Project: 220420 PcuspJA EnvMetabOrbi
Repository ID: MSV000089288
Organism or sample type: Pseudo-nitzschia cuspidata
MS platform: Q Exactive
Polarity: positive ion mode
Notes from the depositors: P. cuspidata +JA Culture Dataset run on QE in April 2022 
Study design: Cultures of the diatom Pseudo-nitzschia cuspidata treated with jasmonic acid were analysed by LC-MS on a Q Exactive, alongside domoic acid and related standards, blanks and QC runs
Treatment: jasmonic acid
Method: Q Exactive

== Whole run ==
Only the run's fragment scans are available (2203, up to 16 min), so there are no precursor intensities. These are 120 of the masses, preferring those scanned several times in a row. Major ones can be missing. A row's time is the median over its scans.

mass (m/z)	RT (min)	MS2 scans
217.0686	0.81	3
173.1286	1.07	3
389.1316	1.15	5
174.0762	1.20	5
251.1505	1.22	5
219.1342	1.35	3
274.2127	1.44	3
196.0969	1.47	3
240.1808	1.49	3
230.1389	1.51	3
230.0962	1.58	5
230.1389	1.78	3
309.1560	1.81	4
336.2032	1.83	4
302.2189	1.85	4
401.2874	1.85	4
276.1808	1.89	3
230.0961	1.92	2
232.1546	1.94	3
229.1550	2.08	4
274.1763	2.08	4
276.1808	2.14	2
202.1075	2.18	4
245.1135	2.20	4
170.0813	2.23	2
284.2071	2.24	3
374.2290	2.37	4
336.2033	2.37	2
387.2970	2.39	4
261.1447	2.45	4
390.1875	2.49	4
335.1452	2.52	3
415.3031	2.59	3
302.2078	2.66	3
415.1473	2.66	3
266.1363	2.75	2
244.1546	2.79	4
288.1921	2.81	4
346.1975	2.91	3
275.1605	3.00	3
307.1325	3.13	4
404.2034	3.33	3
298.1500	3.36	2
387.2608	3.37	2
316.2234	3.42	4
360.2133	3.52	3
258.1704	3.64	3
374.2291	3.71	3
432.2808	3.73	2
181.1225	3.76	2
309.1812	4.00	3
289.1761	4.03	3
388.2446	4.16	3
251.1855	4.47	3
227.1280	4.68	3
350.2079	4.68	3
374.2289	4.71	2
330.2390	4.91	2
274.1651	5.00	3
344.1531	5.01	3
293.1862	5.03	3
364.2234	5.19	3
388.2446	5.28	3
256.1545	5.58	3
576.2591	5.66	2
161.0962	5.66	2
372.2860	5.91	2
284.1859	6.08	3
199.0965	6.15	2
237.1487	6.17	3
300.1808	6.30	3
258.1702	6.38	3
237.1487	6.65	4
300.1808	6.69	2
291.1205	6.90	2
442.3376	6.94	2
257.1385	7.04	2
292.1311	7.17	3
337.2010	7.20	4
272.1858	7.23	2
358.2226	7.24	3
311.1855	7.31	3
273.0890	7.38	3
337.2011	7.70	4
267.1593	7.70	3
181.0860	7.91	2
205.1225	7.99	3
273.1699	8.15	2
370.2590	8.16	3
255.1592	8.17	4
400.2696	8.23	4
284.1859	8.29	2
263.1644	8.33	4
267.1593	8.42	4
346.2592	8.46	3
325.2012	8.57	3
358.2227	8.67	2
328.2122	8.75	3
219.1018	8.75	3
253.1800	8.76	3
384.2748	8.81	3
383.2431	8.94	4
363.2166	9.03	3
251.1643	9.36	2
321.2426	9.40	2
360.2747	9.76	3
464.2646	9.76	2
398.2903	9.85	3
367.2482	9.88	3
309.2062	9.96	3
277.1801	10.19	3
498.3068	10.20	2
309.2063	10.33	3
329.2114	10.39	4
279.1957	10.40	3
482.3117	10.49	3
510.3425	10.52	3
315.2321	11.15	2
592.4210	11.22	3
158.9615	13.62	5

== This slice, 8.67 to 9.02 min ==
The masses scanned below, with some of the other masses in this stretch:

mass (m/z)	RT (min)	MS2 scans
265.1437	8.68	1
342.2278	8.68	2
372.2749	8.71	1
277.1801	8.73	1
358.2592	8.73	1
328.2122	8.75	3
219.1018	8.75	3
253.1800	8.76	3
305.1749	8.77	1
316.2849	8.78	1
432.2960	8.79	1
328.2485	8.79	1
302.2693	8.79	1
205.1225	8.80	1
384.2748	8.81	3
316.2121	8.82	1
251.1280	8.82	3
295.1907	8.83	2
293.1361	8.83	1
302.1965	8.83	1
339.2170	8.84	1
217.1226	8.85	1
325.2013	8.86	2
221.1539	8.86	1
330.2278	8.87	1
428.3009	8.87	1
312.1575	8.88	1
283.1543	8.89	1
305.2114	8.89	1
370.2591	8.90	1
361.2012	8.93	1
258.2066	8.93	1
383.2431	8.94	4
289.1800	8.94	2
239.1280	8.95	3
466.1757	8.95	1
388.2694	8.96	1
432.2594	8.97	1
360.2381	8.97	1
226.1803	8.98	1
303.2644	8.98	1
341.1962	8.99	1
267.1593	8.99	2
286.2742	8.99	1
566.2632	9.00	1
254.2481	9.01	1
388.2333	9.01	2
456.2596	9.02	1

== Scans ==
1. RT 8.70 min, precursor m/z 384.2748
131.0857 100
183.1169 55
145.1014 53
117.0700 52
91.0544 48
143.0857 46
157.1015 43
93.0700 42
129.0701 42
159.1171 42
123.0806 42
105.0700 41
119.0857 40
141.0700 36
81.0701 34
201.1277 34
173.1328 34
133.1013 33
Composition C21H38NO5+; not identified further. (p = 0.99).
Peaks: 81.0701 C6H9+ | 91.0544 C7H7+ | 93.0700 C7H9+ | 105.0700 C8H9+ | 117.0700 C9H9+ | 119.0857 C9H11+ | 129.0701 C10H9+ | 131.0857 C10H11+ | 141.0700 C11H9+ | 143.0857 C11H11+ | 145.1014 C11H13+ | 157.1015 C12H13+ | 159.1171 C12H15+ | 173.1328 C13H17+ | 183.1169 C14H15+ | 201.1277 C14H17O+

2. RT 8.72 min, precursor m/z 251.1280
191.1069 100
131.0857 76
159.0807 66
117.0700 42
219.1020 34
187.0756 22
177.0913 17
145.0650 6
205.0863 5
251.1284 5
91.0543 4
Composition C14H19O4+; not identified further. (p = 1.00).
Peaks: 91.0543 C7H7+ | 117.0700 C9H9+ | 131.0857 C10H11+ | 145.0650 C10H9O+ | 159.0807 C11H11O+ (C3H8O3 lost) | 177.0913 C11H13O2+ (C3H6O2 lost) | 187.0756 C12H11O2+ | 191.1069 C12H15O2+ (C2H4O2 lost) | 205.0863 C12H13O3+ (C2H6O lost) | 219.1020 C13H15O3+ (CH4O lost) | 251.1284 C14H19O4+ precursor

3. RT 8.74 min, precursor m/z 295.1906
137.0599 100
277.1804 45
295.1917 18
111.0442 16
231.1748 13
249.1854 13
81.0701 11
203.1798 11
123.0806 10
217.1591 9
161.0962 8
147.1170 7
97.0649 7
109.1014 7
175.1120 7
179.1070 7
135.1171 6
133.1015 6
C17H27O4+; most likely C17H26O4 as [M+H]+. No structure assigned. (p = 0.83).
Peaks: 81.0701 C6H9+ | 97.0649 C6H9O+ | 109.1014 C8H13+ | 111.0442 C6H7O2+ | 135.1171 C10H15+ | 137.0599 C8H9O2+ | 147.1170 C11H15+ | 161.0962 C11H13O+ | 175.1120 C12H15O+ | 179.1070 C11H15O2+ | 203.1798 C15H23+ (C2H4O4 lost) | 217.1591 C15H21O+ (C2H6O3 lost) | 231.1748 C16H23O+ (CH2O2 + H2O lost) | 249.1854 C16H25O2+ (CH2O2 lost) | 277.1804 C17H25O3+ (H2O lost) | 295.1917 C17H27O4+ precursor

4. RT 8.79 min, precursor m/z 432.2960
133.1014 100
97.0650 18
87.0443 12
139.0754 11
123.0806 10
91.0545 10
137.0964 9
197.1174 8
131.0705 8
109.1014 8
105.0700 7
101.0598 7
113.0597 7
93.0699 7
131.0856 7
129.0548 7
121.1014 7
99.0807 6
Best ion formula, uncertain: C22H42NO7+. (p = 0.90).
Peaks: 87.0443 C4H7O2+ | 91.0545 C7H7+ | 93.0699 C7H9+ | 97.0650 C6H9O+ | 99.0807 C6H11O+ | 101.0598 C5H9O2+ | 105.0700 C8H9+ | 109.1014 C8H13+ | 113.0597 C6H9O2+ | 129.0548 C6H9O3+ | 131.0705 C6H11O3+ | 131.0856 C10H11+ | 137.0964 C9H13O+ | 139.0754 C8H11O2+ | 197.1174 C11H17O3+

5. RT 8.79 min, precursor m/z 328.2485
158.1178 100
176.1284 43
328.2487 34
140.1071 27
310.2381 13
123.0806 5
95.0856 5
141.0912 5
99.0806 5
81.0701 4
[M+H]+ of C18H33NO4; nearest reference C1CCCCCC(=O)NC(CC(C)C)C(O)CC(=O)OC(C)C1, or a close isomer.
Peaks: 140.1071 C8H14NO+ | 158.1178 C8H16NO2+ | 176.1284 C8H18NO3+ | 310.2381 C18H32NO3+ (H2O lost) | 328.2487 C18H34NO4+ precursor

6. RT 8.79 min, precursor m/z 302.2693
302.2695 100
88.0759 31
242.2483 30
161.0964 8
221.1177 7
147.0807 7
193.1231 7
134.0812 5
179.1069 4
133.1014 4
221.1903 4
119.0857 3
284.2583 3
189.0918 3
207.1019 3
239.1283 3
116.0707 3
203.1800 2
C17H36NO3+; most likely C17H35NO3 as [M+H]+. No structure assigned. (p = 0.74).
Peaks: 88.0759 C4H10NO+ | 116.0707 C5H10NO2+ | 119.0857 C9H11+ | 134.0812 C5H12NO3+ | 203.1800 C15H23+ | 221.1903 C15H25O+ | 242.2483 C15H32NO+ (C2H4O2 lost) | 284.2583 C17H34NO2+ (H2O lost) | 302.2695 C17H36NO3+ precursor

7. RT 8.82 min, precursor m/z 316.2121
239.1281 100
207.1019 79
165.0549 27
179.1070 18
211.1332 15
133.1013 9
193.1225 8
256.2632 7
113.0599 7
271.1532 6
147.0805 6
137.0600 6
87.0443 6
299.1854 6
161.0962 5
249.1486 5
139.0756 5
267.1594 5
Best ion formula, uncertain: C16H30NO5+. (p = 0.86).
Peaks: 87.0443 C4H7O2+ | 113.0599 C6H9O2+ | 137.0600 C8H9O2+ | 139.0756 C8H11O2+ | 147.0805 C10H11O+ | 161.0962 C11H13O+ | 165.0549 C9H9O3+ | 211.1332 C12H19O3+ | 239.1281 C13H19O4+ | 249.1486 C15H21O3+ | 267.1594 C15H23O4+ | 299.1854 C16H27O5+ (NH3 lost)

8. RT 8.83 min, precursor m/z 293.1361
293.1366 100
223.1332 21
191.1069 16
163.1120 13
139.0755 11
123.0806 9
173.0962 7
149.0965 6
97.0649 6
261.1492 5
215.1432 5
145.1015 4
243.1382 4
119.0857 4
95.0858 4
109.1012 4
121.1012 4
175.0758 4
C14H22NaO5+; most likely C14H22O5 as [M+Na]+. No structure assigned. This ion alone may not settle the call. (p = 0.91).
Peaks: 95.0858 C7H11+ | 97.0649 C6H9O+ | 109.1012 C8H13+ | 119.0857 C9H11+ | 139.0755 C8H11O2+ | 145.1015 C11H13+ | 149.0965 C10H13O+ | 163.1120 C11H15O+ | 173.0962 C12H13O+ | 175.0758 C11H11O2+ | 191.1069 C12H15O2+ | 223.1332 C13H19O3+ (CH3NaO2 lost) | 293.1366 C14H22NaO5+ precursor

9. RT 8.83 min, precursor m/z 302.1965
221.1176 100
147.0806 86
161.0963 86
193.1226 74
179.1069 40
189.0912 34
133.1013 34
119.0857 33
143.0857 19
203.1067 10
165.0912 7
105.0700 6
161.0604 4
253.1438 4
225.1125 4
C15H28NO5+; most likely C15H24O5 as [M+NH4]+. No structure assigned. (p = 1.00).
Peaks: 105.0700 C8H9+ | 119.0857 C9H11+ | 143.0857 C11H11+ | 147.0806 C10H11O+ | 161.0604 C10H9O2+ | 161.0963 C11H13O+ | 165.0912 C10H13O2+ | 189.0912 C12H13O2+ | 193.1226 C12H17O2+ | 203.1067 C13H15O2+ | 221.1176 C13H17O3+ | 225.1125 C12H17O4+ | 253.1438 C14H21O4+
Candidates for C15H24O5 [M+NH4]+, with the chance of each: methyl (5Z,8E)-8-acetyl-10,10-dimethoxydeca-5,8-dienoate, COC(=O)CCCC=CCC(=CC(OC)OC)C(C)=O (10%) | something else (90%)

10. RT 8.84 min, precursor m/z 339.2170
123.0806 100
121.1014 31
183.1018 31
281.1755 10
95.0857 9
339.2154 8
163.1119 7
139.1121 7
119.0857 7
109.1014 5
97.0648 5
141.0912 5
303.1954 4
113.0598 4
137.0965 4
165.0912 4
Composition C19H31O5+; not identified further. (p = 1.00).
Peaks: 95.0857 C7H11+ | 97.0648 C6H9O+ | 109.1014 C8H13+ | 113.0598 C6H9O2+ | 119.0857 C9H11+ | 137.0965 C9H13O+ | 139.1121 C9H15O+ | 141.0912 C8H13O2+ | 163.1119 C11H15O+ | 165.0912 C10H13O2+ | 183.1018 C10H15O3+ | 281.1755 C16H25O4+ (C3H6O lost) | 303.1954 C19H27O3+ (2 H2O lost) | 339.2154 C19H31O5+ precursor

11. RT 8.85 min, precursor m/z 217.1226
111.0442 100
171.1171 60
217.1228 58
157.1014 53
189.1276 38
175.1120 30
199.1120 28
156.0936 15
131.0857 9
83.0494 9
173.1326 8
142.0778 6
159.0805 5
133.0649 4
Composition C14H17O2+; not identified further. (p = 1.00).
Peaks: 83.0494 C5H7O+ | 111.0442 C6H7O2+ | 131.0857 C10H11+ (C4H6O2 lost) | 133.0649 C9H9O+ (C5H8O lost) | 156.0936 C12H12+• | 157.1014 C12H13+ (C2H4O2 lost) | 159.0805 C11H11O+ (C3H6O lost) | 171.1171 C13H15+ (CH2O2 lost) | 173.1326 C13H17+ (CO2 lost) | 175.1120 C12H15O+ (C2H2O lost) | 189.1276 C13H17O+ (CO lost) | 199.1120 C14H15O+ (H2O lost) | 217.1228 C14H17O2+ precursor

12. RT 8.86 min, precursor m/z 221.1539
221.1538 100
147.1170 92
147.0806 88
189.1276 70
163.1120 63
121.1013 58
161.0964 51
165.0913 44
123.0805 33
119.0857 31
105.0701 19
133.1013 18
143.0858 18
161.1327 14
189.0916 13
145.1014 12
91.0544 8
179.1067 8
Composition C14H21O2+; not identified further. (p = 1.00).
Peaks: 91.0544 C7H7+ | 105.0701 C8H9+ | 119.0857 C9H11+ | 143.0858 C11H11+ | 145.1014 C11H13+ (C3H8O2 lost) | 147.0806 C10H11O+ (C4H10O lost) | 147.1170 C11H15+ (C3H6O2 lost) | 161.0964 C11H13O+ (C3H8O lost) | 161.1327 C12H17+ (C2H4O2 lost) | 163.1120 C11H15O+ (C3H6O lost) | 165.0913 C10H13O2+ (C4H8 lost) | 179.1067 C11H15O2+ (C3H6 lost) | 189.1276 C13H17O+ (CH4O lost) | 221.1538 C14H21O2+ precursor

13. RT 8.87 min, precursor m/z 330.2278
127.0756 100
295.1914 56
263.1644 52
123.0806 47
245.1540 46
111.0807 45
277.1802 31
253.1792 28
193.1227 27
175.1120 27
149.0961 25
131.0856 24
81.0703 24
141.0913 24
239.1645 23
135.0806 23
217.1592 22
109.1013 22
Best ion formula, uncertain: C17H32NO5+. (p = 0.85).
Peaks: 81.0703 C6H9+ | 109.1013 C8H13+ | 111.0807 C7H11O+ | 127.0756 C7H11O2+ | 131.0856 C10H11+ | 135.0806 C9H11O+ | 141.0913 C8H13O2+ | 149.0961 C10H13O+ | 175.1120 C12H15O+ | 217.1592 C15H21O+ | 239.1645 C14H23O3+ (C3H9NO2 lost) | 245.1540 C16H21O2+ | 253.1792 C15H25O3+ (C2H7NO2 lost) | 263.1644 C16H23O3+ | 277.1802 C17H25O3+ (2 H2O + NH3 lost) | 295.1914 C17H27O4+ (H2O + NH3 lost)

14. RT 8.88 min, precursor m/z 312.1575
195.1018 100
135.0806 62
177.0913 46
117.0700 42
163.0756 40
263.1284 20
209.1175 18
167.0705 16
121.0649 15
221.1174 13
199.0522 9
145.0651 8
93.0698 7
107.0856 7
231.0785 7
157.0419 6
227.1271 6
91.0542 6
Fragments with one fitting formula: 167.0705 C9H11O3+, 135.0806 C9H11O+, 121.0649 C8H9O+, 117.0700 C9H9+, 107.0856 C8H11+, 93.0698 C7H9+, 91.0542 C7H7+. No formula scored well. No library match.

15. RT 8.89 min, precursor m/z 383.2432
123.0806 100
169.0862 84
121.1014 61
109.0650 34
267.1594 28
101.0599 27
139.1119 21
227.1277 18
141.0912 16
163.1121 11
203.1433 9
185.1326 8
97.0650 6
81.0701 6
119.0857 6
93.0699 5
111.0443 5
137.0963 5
Composition C21H35O6+; not identified further. (p = 0.93).
Peaks: 81.0701 C6H9+ | 93.0699 C7H9+ | 97.0650 C6H9O+ | 101.0599 C5H9O2+ | 109.0650 C7H9O+ | 111.0443 C6H7O2+ | 119.0857 C9H11+ | 137.0963 C9H13O+ | 139.1119 C9H15O+ | 141.0912 C8H13O2+ | 163.1121 C11H15O+ | 169.0862 C9H13O3+ | 185.1326 C14H17+ | 203.1433 C14H19O+ | 227.1277 C12H19O4+ | 267.1594 C15H23O4+

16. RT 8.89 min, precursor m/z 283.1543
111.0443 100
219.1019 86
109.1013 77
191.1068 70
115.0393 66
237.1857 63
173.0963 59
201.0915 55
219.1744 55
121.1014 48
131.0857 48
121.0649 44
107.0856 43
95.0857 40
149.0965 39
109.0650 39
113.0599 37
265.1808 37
C15H23O5+; most likely C15H22O5 as [M+H]+. No structure assigned. (p = 0.83).
Peaks: 95.0857 C7H11+ | 107.0856 C8H11+ | 109.0650 C7H9O+ | 109.1013 C8H13+ | 111.0443 C6H7O2+ | 113.0599 C6H9O2+ | 115.0393 C5H7O3+ | 121.0649 C8H9O+ | 131.0857 C10H11+ | 149.0965 C10H13O+ | 173.0963 C12H13O+ | 191.1068 C12H15O2+ (C3H8O3 lost) | 201.0915 C13H13O2+ | 219.1019 C13H15O3+

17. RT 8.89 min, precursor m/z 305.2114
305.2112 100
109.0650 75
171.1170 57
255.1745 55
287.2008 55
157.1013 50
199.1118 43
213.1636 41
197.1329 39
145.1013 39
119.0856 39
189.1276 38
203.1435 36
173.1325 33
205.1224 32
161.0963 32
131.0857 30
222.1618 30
Composition C19H29O3+; not identified further. (p = 1.00).
Peaks: 109.0650 C7H9O+ | 119.0856 C9H11+ | 131.0857 C10H11+ | 145.1013 C11H13+ | 157.1013 C12H13+ | 161.0963 C11H13O+ | 171.1170 C13H15+ | 173.1325 C13H17+ | 189.1276 C13H17O+ | 203.1435 C14H19O+ | 205.1224 C13H17O2+ | 213.1636 C16H21+ (C3H8O3 lost) | 222.1618 C14H22O2+• | 255.1745 C18H23O+ | 287.2008 C19H27O2+ (H2O lost) | 305.2112 C19H29O3+ precursor

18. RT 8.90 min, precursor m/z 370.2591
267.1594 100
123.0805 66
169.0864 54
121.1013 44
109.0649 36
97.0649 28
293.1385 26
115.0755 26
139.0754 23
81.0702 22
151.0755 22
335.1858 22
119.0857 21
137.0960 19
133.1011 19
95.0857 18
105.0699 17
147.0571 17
C20H36NO5+; most likely C20H32O5 as [M+NH4]+. No structure assigned. (p = 0.92).
Peaks: 81.0702 C6H9+ | 95.0857 C7H11+ | 97.0649 C6H9O+ | 105.0699 C8H9+ | 109.0649 C7H9O+ | 115.0755 C6H11O2+ | 119.0857 C9H11+ | 137.0960 C9H13O+ | 139.0754 C8H11O2+ | 151.0755 C9H11O2+ | 169.0864 C9H13O3+ | 267.1594 C15H23O4+

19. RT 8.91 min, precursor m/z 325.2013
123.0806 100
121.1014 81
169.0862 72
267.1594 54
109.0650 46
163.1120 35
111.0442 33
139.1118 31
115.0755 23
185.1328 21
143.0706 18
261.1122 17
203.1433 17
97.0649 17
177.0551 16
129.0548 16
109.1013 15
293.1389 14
Composition C18H29O5+; not identified further. (p = 0.99).
Peaks: 97.0649 C6H9O+ | 109.0650 C7H9O+ | 109.1013 C8H13+ | 111.0442 C6H7O2+ | 115.0755 C6H11O2+ | 129.0548 C6H9O3+ | 139.1118 C9H15O+ | 143.0706 C7H11O3+ | 163.1120 C11H15O+ | 169.0862 C9H13O3+ | 177.0551 C10H9O3+ | 203.1433 C14H19O+ | 267.1594 C15H23O4+ (C3H6O lost)

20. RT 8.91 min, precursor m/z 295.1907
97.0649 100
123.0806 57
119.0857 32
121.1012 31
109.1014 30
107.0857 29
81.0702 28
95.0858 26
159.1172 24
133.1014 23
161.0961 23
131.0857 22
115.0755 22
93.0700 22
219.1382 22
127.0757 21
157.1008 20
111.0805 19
Composition C17H27O4+; not identified further. (p = 0.99).
Peaks: 81.0702 C6H9+ | 93.0700 C7H9+ | 95.0858 C7H11+ | 97.0649 C6H9O+ | 107.0857 C8H11+ | 109.1014 C8H13+ | 111.0805 C7H11O+ | 115.0755 C6H11O2+ | 119.0857 C9H11+ | 127.0757 C7H11O2+ | 131.0857 C10H11+ | 157.1008 C12H13+ | 159.1172 C12H15+ | 161.0961 C11H13O+ | 219.1382 C14H19O2+ (C3H8O2 lost)

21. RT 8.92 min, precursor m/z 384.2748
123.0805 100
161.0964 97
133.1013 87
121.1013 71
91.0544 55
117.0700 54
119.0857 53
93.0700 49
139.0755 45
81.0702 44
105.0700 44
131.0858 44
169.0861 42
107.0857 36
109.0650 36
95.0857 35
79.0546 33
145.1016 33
Composition C21H38NO5+; not identified further. (p = 0.99).
Peaks: 79.0546 C6H7+ | 81.0702 C6H9+ | 91.0544 C7H7+ | 93.0700 C7H9+ | 95.0857 C7H11+ | 105.0700 C8H9+ | 107.0857 C8H11+ | 109.0650 C7H9O+ | 117.0700 C9H9+ | 119.0857 C9H11+ | 131.0858 C10H11+ | 139.0755 C8H11O2+ | 145.1016 C11H13+ | 161.0964 C11H13O+ | 169.0861 C9H13O3+

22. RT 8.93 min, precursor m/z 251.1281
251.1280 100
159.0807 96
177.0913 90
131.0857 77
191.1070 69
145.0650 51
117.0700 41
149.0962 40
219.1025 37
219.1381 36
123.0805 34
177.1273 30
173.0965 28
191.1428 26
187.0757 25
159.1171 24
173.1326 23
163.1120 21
Composition C14H19O4+; not identified further. (p = 1.00).
Peaks: 117.0700 C9H9+ | 131.0857 C10H11+ | 145.0650 C10H9O+ | 149.0962 C10H13O+ | 159.0807 C11H11O+ (C3H8O3 lost) | 159.1171 C12H15+ (C2H4O4 lost) | 163.1120 C11H15O+ (C3H4O3 lost) | 173.0965 C12H13O+ (C2H6O3 lost) | 173.1326 C13H17+ (CH2O4 lost) | 177.0913 C11H13O2+ (C3H6O2 lost) | 177.1273 C12H17O+ (C2H2O3 lost) | 187.0757 C12H11O2+ | 191.1070 C12H15O2+ (C2H4O2 lost) | 219.1025 C13H15O3+ (CH4O lost) | 251.1280 C14H19O4+ precursor

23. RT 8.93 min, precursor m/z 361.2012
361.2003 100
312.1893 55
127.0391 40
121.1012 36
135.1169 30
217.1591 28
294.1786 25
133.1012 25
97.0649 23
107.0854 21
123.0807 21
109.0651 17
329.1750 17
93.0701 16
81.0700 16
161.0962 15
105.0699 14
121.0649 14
Best ion formula, uncertain: C21H29O5+. (p = 0.85).
Peaks: 81.0700 C6H9+ | 93.0701 C7H9+ | 97.0649 C6H9O+ | 105.0699 C8H9+ | 107.0854 C8H11+ | 109.0651 C7H9O+ | 121.0649 C8H9O+ | 127.0391 C6H7O3+ | 135.1169 C10H15+ | 161.0962 C11H13O+ | 217.1591 C15H21O+ | 329.1750 C20H25O4+ (CH4O lost) | 361.2003 C21H29O5+ precursor
Candidates for C21H28O5 [M+H]+, with the chance of each: Aldosterone, CC12CCC(=O)C=C1CCC1C2C(O)CC2(C=O)C(C(=O)CO)CCC12 (24%) | CC12CCC(=O)C=C1CCC1C2CCC2(C=O)C(C(=O)C(O)O)CCC12 (6%) | something else (70%)

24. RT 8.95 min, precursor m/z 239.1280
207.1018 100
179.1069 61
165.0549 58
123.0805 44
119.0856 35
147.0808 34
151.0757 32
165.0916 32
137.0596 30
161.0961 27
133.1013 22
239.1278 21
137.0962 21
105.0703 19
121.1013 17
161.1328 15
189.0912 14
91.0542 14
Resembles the [M+H]+ spectrum of Methyl jasmonate (CCC=CCC1C(=O)CCC1CC(=O)OC, m/z 225.1485); the precursor differs by +O -H2. (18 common, 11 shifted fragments) Formula C13H18O4, [M+H]+. The scaffold is a hypothesis.
Peaks: 91.0542 C7H7+ | 105.0703 C8H9+ | 119.0856 C9H11+ | 137.0596 C8H9O2+ | 137.0962 C9H13O+ | 147.0808 C10H11O+ (C3H8O3 lost) | 151.0757 C9H11O2+ (C4H8O2 lost) | 161.0961 C11H13O+ (C2H6O3 lost) | 161.1328 C12H17+ (CH2O4 lost) | 165.0549 C9H9O3+ (C4H10O lost) | 165.0916 C10H13O2+ (C3H6O2 lost) | 179.1069 C11H15O2+ (C2H4O2 lost) | 189.0912 C12H13O2+ | 207.1018 C12H15O3+ (CH4O lost) | 239.1278 C13H19O4+ precursor

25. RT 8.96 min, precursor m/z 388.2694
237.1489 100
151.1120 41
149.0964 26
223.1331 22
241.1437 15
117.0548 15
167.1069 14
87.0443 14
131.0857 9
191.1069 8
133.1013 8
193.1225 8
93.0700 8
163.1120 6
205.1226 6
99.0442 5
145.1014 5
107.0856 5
Composition C20H38NO6+; not identified further. This ion alone may not settle the call. (p = 0.96).
Peaks: 87.0443 C4H7O2+ | 93.0700 C7H9+ | 99.0442 C5H7O2+ | 107.0856 C8H11+ | 117.0548 C5H9O3+ | 131.0857 C10H11+ | 145.1014 C11H13+ | 149.0964 C10H13O+ | 151.1120 C10H15O+ | 163.1120 C11H15O+ | 167.1069 C10H15O2+ | 191.1069 C12H15O2+ | 193.1225 C12H17O2+ | 205.1226 C13H17O2+ | 241.1437 C13H21O4+

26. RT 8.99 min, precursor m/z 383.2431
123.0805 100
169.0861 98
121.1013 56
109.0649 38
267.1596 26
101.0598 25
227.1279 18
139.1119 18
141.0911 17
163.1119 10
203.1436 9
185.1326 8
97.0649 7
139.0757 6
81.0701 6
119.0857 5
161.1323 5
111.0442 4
C21H35O6+; most likely C21H34O6 as [M+H]+. No structure assigned. (p = 0.85).
Peaks: 81.0701 C6H9+ | 97.0649 C6H9O+ | 101.0598 C5H9O2+ | 109.0649 C7H9O+ | 111.0442 C6H7O2+ | 119.0857 C9H11+ | 139.0757 C8H11O2+ | 139.1119 C9H15O+ | 141.0911 C8H13O2+ | 161.1323 C12H17+ | 163.1119 C11H15O+ | 169.0861 C9H13O3+ | 185.1326 C14H17+ | 203.1436 C14H19O+ | 227.1279 C12H19O4+ | 267.1596 C15H23O4+

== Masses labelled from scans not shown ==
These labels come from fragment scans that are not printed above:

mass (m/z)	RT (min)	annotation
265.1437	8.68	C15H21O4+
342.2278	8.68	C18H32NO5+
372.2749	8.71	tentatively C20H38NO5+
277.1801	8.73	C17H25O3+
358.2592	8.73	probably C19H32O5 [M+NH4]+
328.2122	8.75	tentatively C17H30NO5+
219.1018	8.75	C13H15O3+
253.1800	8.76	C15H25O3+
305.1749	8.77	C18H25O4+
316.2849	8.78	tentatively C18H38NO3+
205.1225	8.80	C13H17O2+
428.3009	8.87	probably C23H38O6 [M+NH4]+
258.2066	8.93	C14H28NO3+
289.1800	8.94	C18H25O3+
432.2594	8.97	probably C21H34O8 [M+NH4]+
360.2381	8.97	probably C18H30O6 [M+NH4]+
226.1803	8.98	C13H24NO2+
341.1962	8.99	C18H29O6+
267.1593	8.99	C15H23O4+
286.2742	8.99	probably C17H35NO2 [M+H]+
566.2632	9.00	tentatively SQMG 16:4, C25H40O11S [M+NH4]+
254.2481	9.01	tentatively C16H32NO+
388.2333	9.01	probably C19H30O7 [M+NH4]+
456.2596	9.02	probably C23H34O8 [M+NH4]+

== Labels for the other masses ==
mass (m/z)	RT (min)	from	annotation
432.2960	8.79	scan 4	tentatively C22H42NO7+
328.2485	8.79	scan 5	tentatively CC(C)CC1NC(=O)CCCCCCCC(C)OC(=O)CC1O or an isomer, C18H33NO4 [M+H]+
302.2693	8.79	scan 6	probably C17H35NO3 [M+H]+
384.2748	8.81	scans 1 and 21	C21H38NO5+
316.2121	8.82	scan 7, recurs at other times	tentatively C16H30NO5+ (perhaps background, or a peak's tail)
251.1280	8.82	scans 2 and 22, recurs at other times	C14H19O4+ (perhaps background, or a peak's tail)
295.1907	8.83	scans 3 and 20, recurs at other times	probably C17H26O4 [M+H]+ (perhaps background, or a peak's tail)
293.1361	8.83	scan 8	probably C14H22O5 [M+Na]+
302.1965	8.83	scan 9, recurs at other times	probably C15H24O5 [M+NH4]+ (perhaps background, or a peak's tail)
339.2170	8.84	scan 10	C19H31O5+
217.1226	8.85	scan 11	C14H17O2+
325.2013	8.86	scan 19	C18H29O5+
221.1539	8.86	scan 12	C14H21O2+
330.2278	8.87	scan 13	tentatively C17H32NO5+
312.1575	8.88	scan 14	unassigned
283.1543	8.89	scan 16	probably C15H22O5 [M+H]+
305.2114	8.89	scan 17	C19H29O3+
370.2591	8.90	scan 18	probably C20H32O5 [M+NH4]+
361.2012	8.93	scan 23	tentatively C21H29O5+
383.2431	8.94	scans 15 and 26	probably C21H34O6 [M+H]+
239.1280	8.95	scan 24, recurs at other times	probably C13H18O4 [M+H]+ (perhaps background, or a peak's tail)
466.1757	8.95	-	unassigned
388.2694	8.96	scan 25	probably C20H38NO6+
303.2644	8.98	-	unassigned